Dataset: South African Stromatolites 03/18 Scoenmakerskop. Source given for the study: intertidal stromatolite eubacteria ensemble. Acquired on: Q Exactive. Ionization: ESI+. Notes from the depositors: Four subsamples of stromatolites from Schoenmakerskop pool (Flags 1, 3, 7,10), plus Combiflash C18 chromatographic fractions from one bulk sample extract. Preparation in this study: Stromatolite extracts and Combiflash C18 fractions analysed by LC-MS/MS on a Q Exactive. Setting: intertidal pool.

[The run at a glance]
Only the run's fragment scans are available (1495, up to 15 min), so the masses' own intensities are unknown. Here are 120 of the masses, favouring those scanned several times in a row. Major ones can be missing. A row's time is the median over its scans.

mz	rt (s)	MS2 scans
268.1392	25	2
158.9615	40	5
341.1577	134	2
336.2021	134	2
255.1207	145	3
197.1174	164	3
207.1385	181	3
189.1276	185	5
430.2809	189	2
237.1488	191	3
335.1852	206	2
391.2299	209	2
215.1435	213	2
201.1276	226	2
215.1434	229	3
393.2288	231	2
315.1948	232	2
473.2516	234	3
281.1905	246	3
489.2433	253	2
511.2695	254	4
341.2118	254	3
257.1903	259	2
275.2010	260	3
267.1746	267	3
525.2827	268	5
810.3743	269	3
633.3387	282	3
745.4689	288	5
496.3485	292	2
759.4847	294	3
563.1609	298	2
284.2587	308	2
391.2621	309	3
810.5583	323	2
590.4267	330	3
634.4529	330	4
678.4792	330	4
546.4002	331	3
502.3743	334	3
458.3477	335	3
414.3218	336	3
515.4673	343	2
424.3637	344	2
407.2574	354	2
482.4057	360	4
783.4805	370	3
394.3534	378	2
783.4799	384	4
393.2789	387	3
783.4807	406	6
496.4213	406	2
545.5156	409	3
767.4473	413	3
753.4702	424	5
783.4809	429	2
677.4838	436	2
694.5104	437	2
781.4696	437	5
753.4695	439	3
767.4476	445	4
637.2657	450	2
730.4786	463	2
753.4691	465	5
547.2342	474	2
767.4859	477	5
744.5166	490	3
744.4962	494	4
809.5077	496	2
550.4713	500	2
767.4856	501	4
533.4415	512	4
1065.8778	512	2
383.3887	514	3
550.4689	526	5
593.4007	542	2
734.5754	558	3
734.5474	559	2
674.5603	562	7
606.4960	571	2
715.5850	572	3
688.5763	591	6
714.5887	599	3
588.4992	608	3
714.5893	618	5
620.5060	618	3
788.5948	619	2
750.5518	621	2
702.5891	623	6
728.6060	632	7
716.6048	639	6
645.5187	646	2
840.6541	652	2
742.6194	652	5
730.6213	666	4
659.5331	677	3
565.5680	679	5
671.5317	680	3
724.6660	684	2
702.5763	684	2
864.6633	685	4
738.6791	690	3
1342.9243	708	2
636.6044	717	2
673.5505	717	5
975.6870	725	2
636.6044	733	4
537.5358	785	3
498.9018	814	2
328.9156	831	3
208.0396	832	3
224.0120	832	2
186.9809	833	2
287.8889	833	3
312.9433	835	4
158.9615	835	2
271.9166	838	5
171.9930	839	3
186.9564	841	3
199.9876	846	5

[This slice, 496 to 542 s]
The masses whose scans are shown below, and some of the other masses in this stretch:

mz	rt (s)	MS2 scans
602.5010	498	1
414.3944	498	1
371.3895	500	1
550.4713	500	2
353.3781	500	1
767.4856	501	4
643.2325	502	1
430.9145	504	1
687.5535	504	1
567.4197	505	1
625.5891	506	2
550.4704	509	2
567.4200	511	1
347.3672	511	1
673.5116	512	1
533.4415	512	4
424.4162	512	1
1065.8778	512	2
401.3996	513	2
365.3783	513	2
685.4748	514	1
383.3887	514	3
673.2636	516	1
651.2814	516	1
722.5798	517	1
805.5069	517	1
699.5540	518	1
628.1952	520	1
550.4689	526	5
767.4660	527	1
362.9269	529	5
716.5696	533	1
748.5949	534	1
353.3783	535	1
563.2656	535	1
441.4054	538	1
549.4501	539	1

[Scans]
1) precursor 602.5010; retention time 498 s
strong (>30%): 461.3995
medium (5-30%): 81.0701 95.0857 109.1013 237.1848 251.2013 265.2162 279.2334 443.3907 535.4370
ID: By mass alone: 109.1013 C8H13+, 95.0857 C7H11+, 81.0701 C6H9+. No formula scored well. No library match.

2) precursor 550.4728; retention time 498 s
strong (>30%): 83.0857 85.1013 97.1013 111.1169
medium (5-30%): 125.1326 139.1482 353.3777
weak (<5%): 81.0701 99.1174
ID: By mass alone: 139.1482 C10H19+, 125.1326 C9H17+, 111.1169 C8H15+, 97.1013 C7H13+, 85.1013 C6H13+, 83.0857 C6H11+. Tentative formulas, best first: C36H60N3O+, score 0.38. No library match.

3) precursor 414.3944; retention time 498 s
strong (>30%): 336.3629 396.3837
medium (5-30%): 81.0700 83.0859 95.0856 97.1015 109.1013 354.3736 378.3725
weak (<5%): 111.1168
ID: [M+H]+ of Cer 25:0;O2, C25H51NO3.
Assigned peaks: 396.3837: C25H50NO2+ (loss of H2O); 378.3725: C25H48NO+ (loss of 2 H2O); 354.3736: C23H48NO+ (loss of C2H4O2); 336.3629: C23H46N+ (loss of C2H6O3); 111.1168: C8H15+; 109.1013: C8H13+; 97.1015: C7H13+; 95.0856: C7H11+; 83.0859: C6H11+; 81.0700: C6H9+

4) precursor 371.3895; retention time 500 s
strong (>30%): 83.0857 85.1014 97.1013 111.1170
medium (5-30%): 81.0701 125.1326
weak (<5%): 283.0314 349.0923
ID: C24H51O2+; most likely C24H50O2 as [M+H]+. No structure assigned. Class: Fatty Acyls.
Structure candidates for C24H50O2 [M+H]+, most likely first: tetracosane-1,14-diol, CCCCCCCCCCC(O)CCCCCCCCCCCCCO, p=0.08; tetracosane-1,15-diol, CCCCCCCCCC(O)CCCCCCCCCCCCCCO, p=0.08; tetracosane-1,12-diol, CCCCCCCCCCCCC(O)CCCCCCCCCCCO, p=0.08; 1,24-Tetracosanediol, OCCCCCCCCCCCCCCCCCCCCCCCCO, p=0.05; CCCCCCCCCCCC(O)CCCCCCCCCCCCO (in silico), p=0.04; none of these, p=0.67
Assigned peaks: 125.1326: C9H17+; 111.1170: C8H15+; 97.1013: C7H13+; 85.1014: C6H13+; 83.0857: C6H11+; 81.0701: C6H9+

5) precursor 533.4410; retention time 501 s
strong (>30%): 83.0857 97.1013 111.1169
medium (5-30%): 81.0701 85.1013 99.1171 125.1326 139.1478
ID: Ion formula probably C30H61O7+. A better scan would help confirm this.
Assigned peaks: 139.1478: C10H19+; 125.1326: C9H17+; 111.1169: C8H15+; 99.1171: C7H15+; 97.1013: C7H13+; 85.1013: C6H13+; 83.0857: C6H11+; 81.0701: C6H9+

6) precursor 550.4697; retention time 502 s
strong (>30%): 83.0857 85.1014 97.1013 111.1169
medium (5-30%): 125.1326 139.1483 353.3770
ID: C30H64NO7+; most likely C30H60O7 as [M+NH4]+. No structure assigned.
Assigned peaks: 353.3770: C24H49O+; 139.1483: C10H19+; 125.1326: C9H17+; 111.1169: C8H15+; 97.1013: C7H13+; 85.1014: C6H13+; 83.0857: C6H11+

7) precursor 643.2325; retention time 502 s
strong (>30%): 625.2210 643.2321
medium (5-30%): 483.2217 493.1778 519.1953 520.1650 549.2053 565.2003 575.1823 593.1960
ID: Neutral losses: H2O to 625.2210. Tentative formulas, best first: C26H40N2NaO15+, score 0.09. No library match.

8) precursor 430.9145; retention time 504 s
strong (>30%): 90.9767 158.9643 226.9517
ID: Likely salt cluster ion.

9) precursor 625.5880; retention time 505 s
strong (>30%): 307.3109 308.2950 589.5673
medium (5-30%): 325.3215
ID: [M+H]+ of C38H76N2O4; a weak lead is CCCCCCC(O)CCCCCCCCCCC(=O)NCCNC(=O)CCCCCCCCCCC(O)CCCCCC or something close to it.
Assigned peaks: 589.5673: C38H73N2O2+ (loss of 2 H2O); 325.3215: C20H41N2O+; 308.2950: C20H38NO+; 307.3109: C20H39N2+

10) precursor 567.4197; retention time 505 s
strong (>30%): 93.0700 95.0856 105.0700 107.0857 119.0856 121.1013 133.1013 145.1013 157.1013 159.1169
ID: Ion formula C40H55O2+; adduct and structure open. Class: Prenol lipids.
Assigned peaks: 159.1169: C12H15+; 157.1013: C12H13+; 145.1013: C11H13+; 133.1013: C10H13+; 121.1013: C9H13+; 119.0856: C9H11+; 107.0857: C8H11+; 105.0700: C8H9+; 95.0856: C7H11+; 93.0700: C7H9+

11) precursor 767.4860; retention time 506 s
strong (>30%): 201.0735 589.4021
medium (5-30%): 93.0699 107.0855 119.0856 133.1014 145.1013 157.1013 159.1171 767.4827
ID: C47H68NaO7+; most likely C47H68O7 as [M+Na]+. No structure assigned. Class: Prenol lipids.
Assigned peaks: 767.4827: C47H68NaO7+ precursor; 589.4021: C40H54NaO2+; 201.0735: C7H14NaO5+; 159.1171: C12H15+; 157.1013: C12H13+; 145.1013: C11H13+; 133.1014: C10H13+; 119.0856: C9H11+; 107.0855: C8H11+; 93.0699: C7H9+

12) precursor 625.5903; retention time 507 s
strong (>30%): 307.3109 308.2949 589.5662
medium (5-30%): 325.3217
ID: [M+H]+ of C38H76N2O4; a weak lead is CCCCCCC(O)CCCCCCCCCCC(=O)NCCNC(=O)CCCCCCCCCCC(O)CCCCCC or something close to it. Class: Fatty Acyls.
Assigned peaks: 589.5662: C38H73N2O2+ (loss of 2 H2O); 325.3217: C20H41N2O+; 308.2949: C20H38NO+; 307.3109: C20H39N2+

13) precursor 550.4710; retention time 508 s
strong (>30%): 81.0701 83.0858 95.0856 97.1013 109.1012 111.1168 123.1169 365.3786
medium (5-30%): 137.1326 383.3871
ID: C30H64NO7+; most likely C30H60O7 as [M+NH4]+. No structure assigned. Class: Fatty Acyls.
Assigned peaks: 137.1326: C10H17+; 123.1169: C9H15+; 111.1168: C8H15+; 109.1012: C8H13+; 97.1013: C7H13+; 95.0856: C7H11+; 83.0858: C6H11+; 81.0701: C6H9+

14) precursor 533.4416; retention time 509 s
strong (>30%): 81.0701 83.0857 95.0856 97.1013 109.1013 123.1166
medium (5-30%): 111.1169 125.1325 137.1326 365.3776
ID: C30H61O7+; most likely C30H60O7 as [M+H]+. No structure assigned. Class: Fatty Acyls.
Assigned peaks: 365.3776: C25H49O+; 137.1326: C10H17+; 125.1325: C9H17+; 123.1166: C9H15+; 111.1169: C8H15+; 109.1013: C8H13+; 97.1013: C7H13+; 95.0856: C7H11+; 83.0857: C6H11+; 81.0701: C6H9+

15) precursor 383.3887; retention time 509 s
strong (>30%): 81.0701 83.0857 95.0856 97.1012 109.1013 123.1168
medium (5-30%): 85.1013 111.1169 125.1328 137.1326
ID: Ion formula C25H51O2+; adduct and structure open.
Assigned peaks: 137.1326: C10H17+; 125.1328: C9H17+; 123.1168: C9H15+; 111.1169: C8H15+; 109.1013: C8H13+; 97.1012: C7H13+; 95.0856: C7H11+; 85.1013: C6H13+; 83.0857: C6H11+; 81.0701: C6H9+

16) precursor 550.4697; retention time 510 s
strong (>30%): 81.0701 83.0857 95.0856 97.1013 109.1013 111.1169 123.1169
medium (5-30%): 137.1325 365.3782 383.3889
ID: C30H64NO7+; most likely C30H60O7 as [M+NH4]+. No structure assigned. Class: Fatty Acyls.
Assigned peaks: 383.3889: C25H51O2+; 137.1325: C10H17+; 123.1169: C9H15+; 111.1169: C8H15+; 109.1013: C8H13+; 97.1013: C7H13+; 95.0856: C7H11+; 83.0857: C6H11+; 81.0701: C6H9+

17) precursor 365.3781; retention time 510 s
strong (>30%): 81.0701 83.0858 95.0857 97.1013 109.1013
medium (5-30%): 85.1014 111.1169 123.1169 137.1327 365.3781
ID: Ion formula probably C25H49O+.
Assigned peaks: 365.3781: C25H49O+ precursor; 137.1327: C10H17+; 123.1169: C9H15+; 111.1169: C8H15+; 109.1013: C8H13+; 97.1013: C7H13+; 95.0857: C7H11+; 85.1014: C6H13+; 83.0858: C6H11+; 81.0701: C6H9+

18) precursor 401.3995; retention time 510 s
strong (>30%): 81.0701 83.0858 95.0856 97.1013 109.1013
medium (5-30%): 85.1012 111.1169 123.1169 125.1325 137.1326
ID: C25H53O3+; most likely C25H52O3 as [M+H]+. No structure assigned. Class: Fatty Acyls.
Assigned peaks: 137.1326: C10H17+; 125.1325: C9H17+; 123.1169: C9H15+; 111.1169: C8H15+; 109.1013: C8H13+; 97.1013: C7H13+; 95.0856: C7H11+; 85.1012: C6H13+; 83.0858: C6H11+; 81.0701: C6H9+

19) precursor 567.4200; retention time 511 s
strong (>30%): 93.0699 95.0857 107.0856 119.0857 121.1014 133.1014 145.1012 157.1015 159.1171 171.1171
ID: Ion formula C40H55O2+; adduct and structure open. Class: Prenol lipids.
Assigned peaks: 171.1171: C13H15+; 159.1171: C12H15+; 157.1015: C12H13+; 145.1012: C11H13+; 133.1014: C10H13+; 121.1014: C9H13+; 119.0857: C9H11+; 107.0856: C8H11+; 95.0857: C7H11+; 93.0699: C7H9+

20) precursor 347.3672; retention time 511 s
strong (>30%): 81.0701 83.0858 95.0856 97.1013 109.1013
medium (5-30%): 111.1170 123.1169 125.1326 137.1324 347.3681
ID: Ion formula probably C25H47+.
Assigned peaks: 347.3681: C25H47+ precursor; 137.1324: C10H17+; 125.1326: C9H17+; 123.1169: C9H15+; 111.1170: C8H15+; 109.1013: C8H13+; 97.1013: C7H13+; 95.0856: C7H11+; 83.0858: C6H11+; 81.0701: C6H9+

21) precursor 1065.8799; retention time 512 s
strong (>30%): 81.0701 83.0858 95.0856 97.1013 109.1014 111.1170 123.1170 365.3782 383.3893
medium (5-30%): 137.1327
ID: Appears at about the same time as scan 13, and the two masses fit one molecule, C30H60O7, as [M+NH4]+ there and [2M+H]+ here. Going by this scan only: By mass alone: 137.1327 C10H17+, 123.1170 C9H15+, 111.1170 C8H15+, 109.1014 C8H13+, 97.1013 C7H13+, 95.0856 C7H11+, 83.0858 C6H11+, 81.0701 C6H9+. No formula scored well. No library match.

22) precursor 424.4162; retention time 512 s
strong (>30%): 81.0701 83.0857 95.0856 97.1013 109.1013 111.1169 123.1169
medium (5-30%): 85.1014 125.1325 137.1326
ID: Ion formula C27H54NO2+; adduct and structure open. Another ion of the same compound would help confirm this.
Assigned peaks: 137.1326: C10H17+; 125.1325: C9H17+; 123.1169: C9H15+; 111.1169: C8H15+; 109.1013: C8H13+; 97.1013: C7H13+; 95.0856: C7H11+; 85.1014: C6H13+; 83.0857: C6H11+; 81.0701: C6H9+

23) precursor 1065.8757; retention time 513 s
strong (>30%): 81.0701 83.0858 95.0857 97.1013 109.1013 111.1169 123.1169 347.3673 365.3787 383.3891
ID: Elutes with scan 13, and together they fit one molecule, C30H60O7, as [M+NH4]+ there and [2M+H]+ here. The ion is then C60H121O14+.
Assigned peaks: 383.3891: C25H51O2+; 365.3787: C25H49O+; 347.3673: C25H47+; 123.1169: C9H15+; 111.1169: C8H15+; 109.1013: C8H13+; 97.1013: C7H13+; 95.0857: C7H11+; 83.0858: C6H11+; 81.0701: C6H9+

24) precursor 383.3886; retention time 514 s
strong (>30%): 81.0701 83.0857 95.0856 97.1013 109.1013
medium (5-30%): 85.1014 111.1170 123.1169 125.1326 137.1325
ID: Comes out with scan 18, and the two masses fit one molecule, C25H52O3, as [M+H]+ there and [M+H-H2O]+ here. That would make the ion C25H51O2+.
Assigned peaks: 137.1325: C10H17+; 125.1326: C9H17+; 123.1169: C9H15+; 111.1170: C8H15+; 109.1013: C8H13+; 97.1013: C7H13+; 95.0856: C7H11+; 85.1014: C6H13+; 83.0857: C6H11+; 81.0701: C6H9+

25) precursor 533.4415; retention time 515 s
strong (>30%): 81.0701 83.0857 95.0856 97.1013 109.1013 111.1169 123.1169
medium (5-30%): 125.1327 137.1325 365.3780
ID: C30H61O7+; most likely C30H60O7 as [M+H]+. No structure assigned. Class: Fatty Acyls.
Assigned peaks: 365.3780: C25H49O+; 137.1325: C10H17+; 125.1327: C9H17+; 123.1169: C9H15+; 111.1169: C8H15+; 109.1013: C8H13+; 97.1013: C7H13+; 95.0856: C7H11+; 83.0857: C6H11+; 81.0701: C6H9+

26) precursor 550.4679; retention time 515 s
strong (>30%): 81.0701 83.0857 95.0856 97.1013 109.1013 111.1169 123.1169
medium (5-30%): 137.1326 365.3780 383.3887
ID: C30H64NO7+; most likely C30H60O7 as [M+NH4]+. No structure assigned. Class: Fatty Acyls.
Assigned peaks: 383.3887: C25H51O2+; 137.1326: C10H17+; 123.1169: C9H15+; 111.1169: C8H15+; 109.1013: C8H13+; 97.1013: C7H13+; 95.0856: C7H11+; 83.0857: C6H11+; 81.0701: C6H9+

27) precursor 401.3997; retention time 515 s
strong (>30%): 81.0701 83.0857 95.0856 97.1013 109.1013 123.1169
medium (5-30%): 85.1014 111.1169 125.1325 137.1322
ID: C25H53O3+; most likely C25H52O3 as [M+H]+. No structure assigned. Class: Fatty Acyls.
Assigned peaks: 137.1322: C10H17+; 125.1325: C9H17+; 123.1169: C9H15+; 111.1169: C8H15+; 109.1013: C8H13+; 97.1013: C7H13+; 95.0856: C7H11+; 85.1014: C6H13+; 83.0857: C6H11+; 81.0701: C6H9+

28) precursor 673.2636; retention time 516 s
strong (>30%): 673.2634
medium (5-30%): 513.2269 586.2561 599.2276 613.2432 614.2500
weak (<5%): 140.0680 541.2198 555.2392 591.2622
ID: Neutral losses: C2H4O2 to 613.2432, C5H8O4 to 541.2198. No formula scored well. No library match.

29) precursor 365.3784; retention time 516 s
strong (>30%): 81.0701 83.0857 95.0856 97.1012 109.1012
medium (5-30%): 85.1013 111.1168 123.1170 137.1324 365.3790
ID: Appears at about the same time as scan 18, and the two masses fit one molecule, C25H52O3, as [M+H]+ there and [M+H-2H2O]+ here. That would make the ion C25H49O+.
Structure candidates for C25H48O [M+H]+, most likely first: pentacos-10-enal, CCCCCCCCCCCCCCC=CCCCCCCCCC=O, p=0.12; pentacos-16-en-2-one, CCCCCCCCC=CCCCCCCCCCCCCCC(C)=O, p=0.04; none of these, p=0.84
Assigned peaks: 365.3790: C25H49O+ precursor; 137.1324: C10H17+; 123.1170: C9H15+; 111.1168: C8H15+; 109.1012: C8H13+; 97.1012: C7H13+; 95.0856: C7H11+; 85.1013: C6H13+; 83.0857: C6H11+; 81.0701: C6H9+

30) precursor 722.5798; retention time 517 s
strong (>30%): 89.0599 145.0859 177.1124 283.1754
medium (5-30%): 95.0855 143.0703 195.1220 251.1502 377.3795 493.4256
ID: By mass alone: 145.0859 C7H13O3+, 143.0703 C7H11O3+, 95.0855 C7H11+, 89.0599 C4H9O2+. Possible markers: 89.0599 (polyethylene glycol unit). No formula scored well. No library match.

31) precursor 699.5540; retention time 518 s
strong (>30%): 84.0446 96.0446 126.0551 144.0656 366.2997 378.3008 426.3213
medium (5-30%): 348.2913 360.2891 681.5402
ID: By mass alone: 144.0656 C6H10NO3+, 126.0551 C6H8NO2+, 96.0446 C5H6NO+, 84.0446 C4H6NO+. Possible markers: 84.0446 (glutamate or glutamine fragment). Tentative formulas, best first: C39H75N2O8+, score 0.45. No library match.

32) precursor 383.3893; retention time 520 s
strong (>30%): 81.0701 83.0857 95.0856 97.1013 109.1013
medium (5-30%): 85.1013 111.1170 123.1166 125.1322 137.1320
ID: Appears at about the same time as scan 18, and together they fit one molecule, C25H52O3, as [M+H]+ there and [M+H-H2O]+ here. The ion is then C25H51O2+.
Assigned peaks: 137.1320: C10H17+; 125.1322: C9H17+; 123.1166: C9H15+; 111.1170: C8H15+; 109.1013: C8H13+; 97.1013: C7H13+; 95.0856: C7H11+; 85.1013: C6H13+; 83.0857: C6H11+; 81.0701: C6H9+

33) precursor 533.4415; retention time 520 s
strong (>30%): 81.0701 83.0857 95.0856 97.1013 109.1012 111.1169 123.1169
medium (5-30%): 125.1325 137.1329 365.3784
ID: C30H61O7+; most likely C30H60O7 as [M+H]+. No structure assigned.
Assigned peaks: 365.3784: C25H49O+; 137.1329: C10H17+; 125.1325: C9H17+; 123.1169: C9H15+; 111.1169: C8H15+; 109.1012: C8H13+; 97.1013: C7H13+; 95.0856: C7H11+; 83.0857: C6H11+; 81.0701: C6H9+

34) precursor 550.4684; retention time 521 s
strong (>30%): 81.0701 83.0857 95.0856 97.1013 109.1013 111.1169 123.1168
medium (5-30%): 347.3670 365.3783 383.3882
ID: C30H64NO7+; most likely C30H60O7 as [M+NH4]+. No structure assigned.
Assigned peaks: 383.3882: C25H51O2+; 123.1168: C9H15+; 111.1169: C8H15+; 109.1013: C8H13+; 97.1013: C7H13+; 95.0856: C7H11+; 83.0857: C6H11+; 81.0701: C6H9+

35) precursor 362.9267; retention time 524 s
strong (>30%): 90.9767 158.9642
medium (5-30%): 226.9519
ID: Likely salt cluster ion.

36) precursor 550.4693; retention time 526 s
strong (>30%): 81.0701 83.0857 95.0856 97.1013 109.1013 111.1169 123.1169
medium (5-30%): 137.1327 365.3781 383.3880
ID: C30H64NO7+; most likely C30H60O7 as [M+NH4]+. No structure assigned.
Assigned peaks: 383.3880: C25H51O2+; 137.1327: C10H17+; 123.1169: C9H15+; 111.1169: C8H15+; 109.1013: C8H13+; 97.1013: C7H13+; 95.0856: C7H11+; 83.0857: C6H11+; 81.0701: C6H9+

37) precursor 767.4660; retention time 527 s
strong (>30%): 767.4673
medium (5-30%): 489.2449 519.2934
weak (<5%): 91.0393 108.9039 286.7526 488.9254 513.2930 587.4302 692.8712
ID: By mass alone: 91.0393 C3H7O3+. No formula scored well. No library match.

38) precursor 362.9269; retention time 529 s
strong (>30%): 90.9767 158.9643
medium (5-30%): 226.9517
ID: Likely salt cluster ion.

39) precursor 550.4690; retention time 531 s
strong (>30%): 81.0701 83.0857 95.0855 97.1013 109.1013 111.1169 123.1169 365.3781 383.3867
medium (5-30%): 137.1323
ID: C30H64NO7+; most likely C30H60O7 as [M+NH4]+. No structure assigned. Class: Fatty Acyls.
Assigned peaks: 137.1323: C10H17+; 123.1169: C9H15+; 111.1169: C8H15+; 109.1013: C8H13+; 97.1013: C7H13+; 95.0855: C7H11+; 83.0857: C6H11+; 81.0701: C6H9+

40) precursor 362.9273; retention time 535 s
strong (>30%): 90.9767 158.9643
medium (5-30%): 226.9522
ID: Likely salt cluster ion.

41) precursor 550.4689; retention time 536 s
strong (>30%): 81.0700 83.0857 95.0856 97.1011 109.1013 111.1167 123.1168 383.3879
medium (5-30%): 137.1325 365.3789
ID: C30H64NO7+; most likely C30H60O7 as [M+NH4]+. No structure assigned.
Assigned peaks: 383.3879: C25H51O2+; 137.1325: C10H17+; 123.1168: C9H15+; 111.1167: C8H15+; 109.1013: C8H13+; 97.1011: C7H13+; 95.0856: C7H11+; 83.0857: C6H11+; 81.0700: C6H9+

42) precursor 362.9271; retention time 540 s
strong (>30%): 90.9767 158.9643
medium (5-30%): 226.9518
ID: Likely salt cluster ion.

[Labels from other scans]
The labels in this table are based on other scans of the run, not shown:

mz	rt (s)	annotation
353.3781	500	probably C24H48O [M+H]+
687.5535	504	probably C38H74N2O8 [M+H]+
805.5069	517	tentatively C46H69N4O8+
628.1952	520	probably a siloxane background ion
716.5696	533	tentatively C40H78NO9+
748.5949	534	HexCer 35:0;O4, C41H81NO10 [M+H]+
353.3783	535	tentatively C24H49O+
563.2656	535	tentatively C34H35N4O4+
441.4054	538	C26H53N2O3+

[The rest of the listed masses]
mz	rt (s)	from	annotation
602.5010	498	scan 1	no label
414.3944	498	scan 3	Cer 25:0;O2, C25H51NO3 [M+H]+
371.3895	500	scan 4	probably C24H50O2 [M+H]+
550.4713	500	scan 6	probably C30H60O7 [M+NH4]+
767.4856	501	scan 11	probably C47H68O7 [M+Na]+
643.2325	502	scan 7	no label
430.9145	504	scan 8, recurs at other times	probably a salt cluster ion (perhaps background, or a peak's tail)
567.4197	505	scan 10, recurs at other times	C40H55O2+ (perhaps background, or a peak's tail)
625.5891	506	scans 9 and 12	tentatively CCCCCCC(O)CCCCCCCCCCC(=O)NCCNC(=O)CCCCCCCCCCC(O)CCCCCC or an isomer, C38H76N2O4 [M+H]+, usually a lab contaminant
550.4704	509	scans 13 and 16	probably C30H60O7 [M+NH4]+
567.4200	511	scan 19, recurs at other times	C40H55O2+ (perhaps background, or a peak's tail)
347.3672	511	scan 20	tentatively C25H47+
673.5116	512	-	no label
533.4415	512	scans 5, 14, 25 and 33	probably C30H60O7 [M+H]+
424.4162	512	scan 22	probably C27H54NO2+
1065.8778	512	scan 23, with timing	probably [2M+H]+ of the molecule that gives 533.4415 (C30H60O7)
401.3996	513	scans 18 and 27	probably C25H52O3 [M+H]+
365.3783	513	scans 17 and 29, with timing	probably [M+H-2H2O]+ of the molecule that gives 401.3996 (C25H52O3)
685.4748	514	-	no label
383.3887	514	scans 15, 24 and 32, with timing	probably [M+H-H2O]+ of the molecule that gives 401.3996 (C25H52O3)
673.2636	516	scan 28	no label
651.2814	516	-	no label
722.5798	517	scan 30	no label
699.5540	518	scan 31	no label
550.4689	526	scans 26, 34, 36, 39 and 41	probably C30H60O7 [M+NH4]+
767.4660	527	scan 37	no label
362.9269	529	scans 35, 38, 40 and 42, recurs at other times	probably a salt cluster ion (perhaps background, or a peak's tail)
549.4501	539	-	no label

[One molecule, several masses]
- At 512 s, 2 masses probably come from one molecule, C30H60O7: 533.4415 [M+H]+ and 1065.8778 [2M+H]+.
- At 513 s, 3 masses probably come from one molecule, C25H52O3: 401.3996 [M+H]+, 383.3887 [M+H-H2O]+ and 365.3783 [M+H-2H2O]+.